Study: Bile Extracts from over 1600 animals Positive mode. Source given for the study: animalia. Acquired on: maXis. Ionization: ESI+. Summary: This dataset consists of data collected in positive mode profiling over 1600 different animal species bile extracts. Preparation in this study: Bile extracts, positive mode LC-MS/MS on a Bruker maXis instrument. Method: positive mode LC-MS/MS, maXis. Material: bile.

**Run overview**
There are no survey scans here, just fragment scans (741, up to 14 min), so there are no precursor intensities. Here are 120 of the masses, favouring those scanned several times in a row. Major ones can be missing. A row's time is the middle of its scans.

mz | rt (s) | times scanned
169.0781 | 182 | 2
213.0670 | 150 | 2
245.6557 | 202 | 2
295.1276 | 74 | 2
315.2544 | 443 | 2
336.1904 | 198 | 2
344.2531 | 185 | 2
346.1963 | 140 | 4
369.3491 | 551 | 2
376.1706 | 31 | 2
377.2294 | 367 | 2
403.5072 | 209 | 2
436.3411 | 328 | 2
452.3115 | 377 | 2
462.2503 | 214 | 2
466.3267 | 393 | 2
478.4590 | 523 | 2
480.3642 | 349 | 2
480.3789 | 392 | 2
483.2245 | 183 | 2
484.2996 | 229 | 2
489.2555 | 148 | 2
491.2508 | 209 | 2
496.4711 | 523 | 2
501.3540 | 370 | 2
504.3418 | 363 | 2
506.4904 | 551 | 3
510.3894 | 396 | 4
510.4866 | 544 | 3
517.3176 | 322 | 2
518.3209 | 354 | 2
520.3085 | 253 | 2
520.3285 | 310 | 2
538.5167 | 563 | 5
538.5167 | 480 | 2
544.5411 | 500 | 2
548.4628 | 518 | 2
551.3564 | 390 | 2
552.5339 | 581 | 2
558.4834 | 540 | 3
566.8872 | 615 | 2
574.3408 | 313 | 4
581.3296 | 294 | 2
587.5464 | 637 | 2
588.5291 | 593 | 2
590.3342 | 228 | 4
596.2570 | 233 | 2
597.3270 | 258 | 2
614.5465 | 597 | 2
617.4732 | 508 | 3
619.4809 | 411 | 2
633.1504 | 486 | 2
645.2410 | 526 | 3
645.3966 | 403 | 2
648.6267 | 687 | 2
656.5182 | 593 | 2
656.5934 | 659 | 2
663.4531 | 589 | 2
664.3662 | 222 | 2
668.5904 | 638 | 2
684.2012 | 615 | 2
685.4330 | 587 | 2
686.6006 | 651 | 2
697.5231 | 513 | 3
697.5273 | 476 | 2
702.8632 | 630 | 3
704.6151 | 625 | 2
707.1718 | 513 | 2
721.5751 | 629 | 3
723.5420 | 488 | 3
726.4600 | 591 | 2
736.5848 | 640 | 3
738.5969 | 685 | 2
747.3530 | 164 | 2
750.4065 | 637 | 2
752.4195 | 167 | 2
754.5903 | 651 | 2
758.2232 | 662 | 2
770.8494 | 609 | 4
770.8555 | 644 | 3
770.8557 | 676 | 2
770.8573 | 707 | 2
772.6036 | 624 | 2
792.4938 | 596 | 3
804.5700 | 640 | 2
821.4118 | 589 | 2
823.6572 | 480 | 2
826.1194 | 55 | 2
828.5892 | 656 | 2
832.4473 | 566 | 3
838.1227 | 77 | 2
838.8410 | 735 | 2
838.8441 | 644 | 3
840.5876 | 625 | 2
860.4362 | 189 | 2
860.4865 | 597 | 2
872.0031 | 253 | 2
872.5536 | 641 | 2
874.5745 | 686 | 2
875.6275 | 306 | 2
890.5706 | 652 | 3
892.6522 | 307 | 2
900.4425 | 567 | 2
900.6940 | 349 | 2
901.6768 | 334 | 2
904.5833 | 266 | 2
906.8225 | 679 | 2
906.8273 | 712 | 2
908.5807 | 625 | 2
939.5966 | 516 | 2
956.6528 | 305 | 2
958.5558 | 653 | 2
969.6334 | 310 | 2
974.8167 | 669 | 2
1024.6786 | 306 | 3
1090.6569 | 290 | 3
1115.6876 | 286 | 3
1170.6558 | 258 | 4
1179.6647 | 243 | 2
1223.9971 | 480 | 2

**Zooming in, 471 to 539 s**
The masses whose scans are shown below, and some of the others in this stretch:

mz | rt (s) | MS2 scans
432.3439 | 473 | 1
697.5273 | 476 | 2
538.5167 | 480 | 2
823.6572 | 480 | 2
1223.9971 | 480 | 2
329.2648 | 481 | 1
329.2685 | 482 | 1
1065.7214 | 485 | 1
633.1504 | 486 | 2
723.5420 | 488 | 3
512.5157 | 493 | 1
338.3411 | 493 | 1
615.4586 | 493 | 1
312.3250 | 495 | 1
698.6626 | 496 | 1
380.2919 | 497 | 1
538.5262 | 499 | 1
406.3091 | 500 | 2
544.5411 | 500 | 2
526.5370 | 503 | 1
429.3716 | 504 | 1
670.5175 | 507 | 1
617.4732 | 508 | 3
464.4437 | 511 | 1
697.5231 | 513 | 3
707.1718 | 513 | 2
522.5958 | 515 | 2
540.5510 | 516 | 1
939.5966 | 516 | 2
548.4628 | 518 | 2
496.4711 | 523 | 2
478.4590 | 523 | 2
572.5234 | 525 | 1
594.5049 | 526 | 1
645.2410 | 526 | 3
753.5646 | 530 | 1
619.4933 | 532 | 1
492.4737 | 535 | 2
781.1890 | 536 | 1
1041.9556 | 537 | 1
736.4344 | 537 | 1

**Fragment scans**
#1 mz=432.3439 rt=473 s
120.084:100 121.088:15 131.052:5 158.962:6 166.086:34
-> Best ion formula, uncertain: C27H46NO3+. A better scan would help confirm this. Much of the strong signal is not assigned to this ion.

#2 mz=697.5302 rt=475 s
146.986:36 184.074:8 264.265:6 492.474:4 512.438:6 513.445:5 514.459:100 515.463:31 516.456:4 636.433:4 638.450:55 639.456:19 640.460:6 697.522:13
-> [M+Na]+ of SM 32:1;O2, C37H75N2O6P. Estimated probability 0.92.
Peaks:
  697.522 C37H75N2NaO6P+ (precursor)
  638.450 C34H66NNaO6P+ (loss of C3H9N)
  264.265 C16H35NNa+
  146.986 C4H4O4P+

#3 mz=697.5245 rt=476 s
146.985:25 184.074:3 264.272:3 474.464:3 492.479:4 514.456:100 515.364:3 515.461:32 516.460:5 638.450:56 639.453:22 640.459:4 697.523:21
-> Ion C37H75N2NaO6P+, likely [M+Na]+ of C37H75N2O6P; structure open. Estimated probability 0.98. Class: Sphingolipids.
Peaks:
  697.523 C37H75N2NaO6P+ (precursor)
  638.450 C34H66NNaO6P+ (loss of C3H9N)
  146.985 C4H4O4P+

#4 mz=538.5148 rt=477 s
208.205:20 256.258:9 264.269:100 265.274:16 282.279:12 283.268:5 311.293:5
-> [M+H]+ of Cer 34:1;O2, C34H67NO3. Estimated probability 0.94.
Peaks:
  311.293 C20H39O2+
  282.279 C18H36NO+
  264.269 C18H34N+
  208.205 C14H26N+

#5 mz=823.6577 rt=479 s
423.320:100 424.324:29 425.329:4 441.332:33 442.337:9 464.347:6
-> The ion is C54H88NaO4+. Estimated probability 0.94. Class: Steroids and steroid derivatives.
Peaks:
  441.332 C27H46NaO3+
  423.320 C27H44NaO2+

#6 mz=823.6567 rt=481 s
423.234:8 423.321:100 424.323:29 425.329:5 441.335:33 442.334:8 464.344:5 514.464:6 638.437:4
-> The ion is C54H88NaO4+. Estimated probability 0.94. Class: Steroids and steroid derivatives.
Peaks:
  423.321 C27H44NaO2+

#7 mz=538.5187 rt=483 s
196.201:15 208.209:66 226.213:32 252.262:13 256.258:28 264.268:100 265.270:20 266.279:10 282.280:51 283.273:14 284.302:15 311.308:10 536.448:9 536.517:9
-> [M+H]+ of Cer 34:1;O2, C34H67NO3 (rule-based lipid annotation). Only the total of carbons and double bonds is known.
Peaks:
  282.280 C18H36NO+
  264.268 C18H34N+
  208.209 C14H26N+

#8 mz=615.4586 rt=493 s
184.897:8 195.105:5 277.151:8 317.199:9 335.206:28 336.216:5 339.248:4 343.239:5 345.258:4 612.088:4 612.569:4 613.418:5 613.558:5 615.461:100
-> Best ion formula, uncertain: C36H64NaO6+. A better scan would help confirm this.

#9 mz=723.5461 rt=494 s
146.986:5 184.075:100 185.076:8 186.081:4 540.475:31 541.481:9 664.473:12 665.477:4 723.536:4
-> Best ion formula, uncertain: C39H77N2NaO6P+. Estimated probability 0.81. Class: Sphingolipids.
Peaks:
  723.536 C39H77N2NaO6P+ (precursor)
  664.473 C36H68NNaO6P+ (loss of C3H9N)
  146.986 C4H4O4P+

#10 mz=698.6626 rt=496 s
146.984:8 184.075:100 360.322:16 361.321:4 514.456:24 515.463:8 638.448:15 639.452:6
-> Tentative formulas, best first: C43H88NO5+, score 0.47.

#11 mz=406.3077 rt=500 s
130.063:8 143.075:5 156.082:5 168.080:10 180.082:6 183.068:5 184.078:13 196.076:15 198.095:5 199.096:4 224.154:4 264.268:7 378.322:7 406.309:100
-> Tentative formulas, best first: C21H45NO4P+, score 0.31.

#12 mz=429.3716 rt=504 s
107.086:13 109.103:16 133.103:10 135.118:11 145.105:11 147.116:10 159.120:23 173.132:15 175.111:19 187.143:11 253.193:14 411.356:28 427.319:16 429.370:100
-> The ion is C29H49O2+.

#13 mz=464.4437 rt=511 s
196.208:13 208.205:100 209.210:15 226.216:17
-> Probably Cer 30:1;O2, C30H59NO3, as [M+H-H2O]+. Estimated probability 0.77.
Peaks:
  226.216 C14H28NO+
  208.205 C14H26N+
  196.208 C13H26N+

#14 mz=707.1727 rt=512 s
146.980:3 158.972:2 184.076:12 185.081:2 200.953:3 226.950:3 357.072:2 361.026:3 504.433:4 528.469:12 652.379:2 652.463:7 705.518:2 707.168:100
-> Reads as siloxane background ion. A better scan would help confirm this. Estimated probability 0.90.

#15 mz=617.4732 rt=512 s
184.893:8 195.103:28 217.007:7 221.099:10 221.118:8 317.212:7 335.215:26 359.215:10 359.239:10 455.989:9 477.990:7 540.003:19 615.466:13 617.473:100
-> The ion is C36H66NaO6+. A better scan would help confirm this.

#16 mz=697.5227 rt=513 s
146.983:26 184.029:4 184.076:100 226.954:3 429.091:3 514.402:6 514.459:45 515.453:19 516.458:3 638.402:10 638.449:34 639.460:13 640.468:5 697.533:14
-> The ion is C37H75N2NaO6P+. Estimated probability 0.95.
Peaks:
  697.533 C37H75N2NaO6P+ (precursor)
  640.468 C34H68NNaO6P+ (loss of C3H7N)
  638.449 C34H66NNaO6P+ (loss of C3H9N)

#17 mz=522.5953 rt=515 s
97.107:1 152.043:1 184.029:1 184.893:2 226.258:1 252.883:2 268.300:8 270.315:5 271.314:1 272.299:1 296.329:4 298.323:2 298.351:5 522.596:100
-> Best ion formula, uncertain: C36H76N+. Estimated probability 0.80.
Peaks:
  522.596 C36H76N+ (precursor)
  298.351 C20H44N+
  296.329 C20H42N+
  270.315 C18H40N+
  268.300 C18H38N+

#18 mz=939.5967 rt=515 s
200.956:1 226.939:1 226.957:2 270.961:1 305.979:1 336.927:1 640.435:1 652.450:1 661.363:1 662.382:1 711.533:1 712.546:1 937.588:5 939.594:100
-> Best ion formula, uncertain: C51H88O13P+. A better scan would help confirm this.

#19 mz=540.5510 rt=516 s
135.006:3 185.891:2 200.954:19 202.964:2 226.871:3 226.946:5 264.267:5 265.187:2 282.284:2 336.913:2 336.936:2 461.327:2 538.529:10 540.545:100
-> Reads as inorganic or metal-containing ion. A better scan would help confirm this. Estimated probability 0.64.

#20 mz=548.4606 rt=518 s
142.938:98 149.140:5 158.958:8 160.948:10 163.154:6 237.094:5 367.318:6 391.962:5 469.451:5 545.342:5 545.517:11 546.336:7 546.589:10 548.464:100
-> Small ions: 163.154 C6H19N4O+, 149.140 C5H17N4O+.

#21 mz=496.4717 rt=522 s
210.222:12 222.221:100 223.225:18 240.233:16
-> A weak lead: Cer 31:1;O2, C31H61NO3, [M+H]+. Estimated probability 0.61.
Peaks:
  240.233 C15H30NO+
  222.221 C15H28N+
  210.222 C14H28N+

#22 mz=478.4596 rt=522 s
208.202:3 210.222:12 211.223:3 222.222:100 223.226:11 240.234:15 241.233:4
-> Best ion formula, uncertain: C31H60NO2+. Another ion of the same compound would help confirm this. Estimated probability 0.60.
Peaks:
  240.234 C15H30NO+
  222.222 C15H28N+
  210.222 C14H28N+

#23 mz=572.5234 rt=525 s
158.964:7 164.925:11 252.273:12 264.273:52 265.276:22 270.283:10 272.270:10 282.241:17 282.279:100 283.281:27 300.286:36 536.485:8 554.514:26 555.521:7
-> A weak lead: Cer 34:0;O4, C34H69NO5, [M+H]+. Estimated probability 0.59.
Peaks:
  554.514 C34H68NO4+ (loss of H2O)
  282.279 C18H36NO+
  282.241 C17H32NO2+

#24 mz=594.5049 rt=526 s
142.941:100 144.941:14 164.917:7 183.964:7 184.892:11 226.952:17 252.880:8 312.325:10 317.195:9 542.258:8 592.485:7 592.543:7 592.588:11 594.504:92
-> Appears at about the same time as scan 23, and together they fit one molecule, C34H69NO5, as [M+H]+ there and [M+Na]+ here. The ion is then C34H69NNaO5+.

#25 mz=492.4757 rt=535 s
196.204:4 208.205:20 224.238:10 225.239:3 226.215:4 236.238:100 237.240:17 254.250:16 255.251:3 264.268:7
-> Ion C32H62NO2+, likely [M+H-H2O]+ of C32H63NO3; structure open. Estimated probability 0.95. Class: Sphingolipids.
Peaks:
  264.268 C18H34N+
  254.250 C16H32NO+
  236.238 C16H30N+
  224.238 C15H30N+
  208.205 C14H26N+

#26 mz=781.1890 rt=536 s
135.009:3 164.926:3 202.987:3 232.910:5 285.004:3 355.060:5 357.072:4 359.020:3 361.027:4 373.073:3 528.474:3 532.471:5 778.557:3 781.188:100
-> Reads as siloxane background ion. A better scan would help confirm this. Estimated probability 0.91.

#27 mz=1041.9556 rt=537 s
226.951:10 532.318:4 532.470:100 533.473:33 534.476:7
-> The ion is C64H126N2NaO6+. Another ion of the same compound would help confirm this. Much of the strong signal is not assigned to this ion.

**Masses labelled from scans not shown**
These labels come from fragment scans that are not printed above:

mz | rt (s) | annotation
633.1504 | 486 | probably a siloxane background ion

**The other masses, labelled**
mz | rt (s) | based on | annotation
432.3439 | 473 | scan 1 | tentatively C27H46NO3+ (the spectrum may be mixed)
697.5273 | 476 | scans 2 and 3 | SM 32:1;O2, C37H75N2O6P [M+Na]+
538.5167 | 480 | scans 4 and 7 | Cer 34:1;O2, C34H67NO3 [M+H]+
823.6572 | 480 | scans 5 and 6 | C54H88NaO4+
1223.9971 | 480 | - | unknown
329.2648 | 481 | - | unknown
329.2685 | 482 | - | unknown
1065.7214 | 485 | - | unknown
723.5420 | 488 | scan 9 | tentatively C39H77N2NaO6P+
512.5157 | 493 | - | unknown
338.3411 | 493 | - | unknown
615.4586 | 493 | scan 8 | tentatively C36H64NaO6+
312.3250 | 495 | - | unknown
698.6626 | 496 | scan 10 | unknown
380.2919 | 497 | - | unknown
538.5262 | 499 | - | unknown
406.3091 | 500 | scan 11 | unknown
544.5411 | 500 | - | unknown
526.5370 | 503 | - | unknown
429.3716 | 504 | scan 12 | probably C29H49O2+
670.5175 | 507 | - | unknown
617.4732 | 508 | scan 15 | probably C36H66NaO6+
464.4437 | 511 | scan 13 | likely Cer 30:1;O2, C30H59NO3 [M+H-H2O]+
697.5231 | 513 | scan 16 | C37H75N2NaO6P+
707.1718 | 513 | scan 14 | probably a siloxane background ion
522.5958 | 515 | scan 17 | tentatively C36H76N+
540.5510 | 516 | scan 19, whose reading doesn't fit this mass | unknown
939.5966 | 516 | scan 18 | tentatively C51H88O13P+
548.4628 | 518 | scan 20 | unknown
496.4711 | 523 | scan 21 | tentatively Cer 31:1;O2, C31H61NO3 [M+H]+
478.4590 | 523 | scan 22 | tentatively C31H60NO2+
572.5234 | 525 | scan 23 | tentatively Cer 34:0;O4, C34H69NO5 [M+H]+
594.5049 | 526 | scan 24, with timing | probably [M+Na]+ of the molecule that gives 572.5234 (tentatively Cer 34:0;O4)
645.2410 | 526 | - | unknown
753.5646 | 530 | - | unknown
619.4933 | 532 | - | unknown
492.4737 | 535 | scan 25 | probably C32H63NO3 [M+H-H2O]+
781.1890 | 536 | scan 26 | probably a siloxane background ion
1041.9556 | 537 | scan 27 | probably C64H126N2NaO6+ (the spectrum may be mixed)
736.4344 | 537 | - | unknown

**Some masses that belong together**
- At 525 s, 2 masses probably come from one molecule, tentatively Cer 34:0;O4 (C34H69NO5): 572.5234 [M+H]+ and 594.5049 [M+Na]+.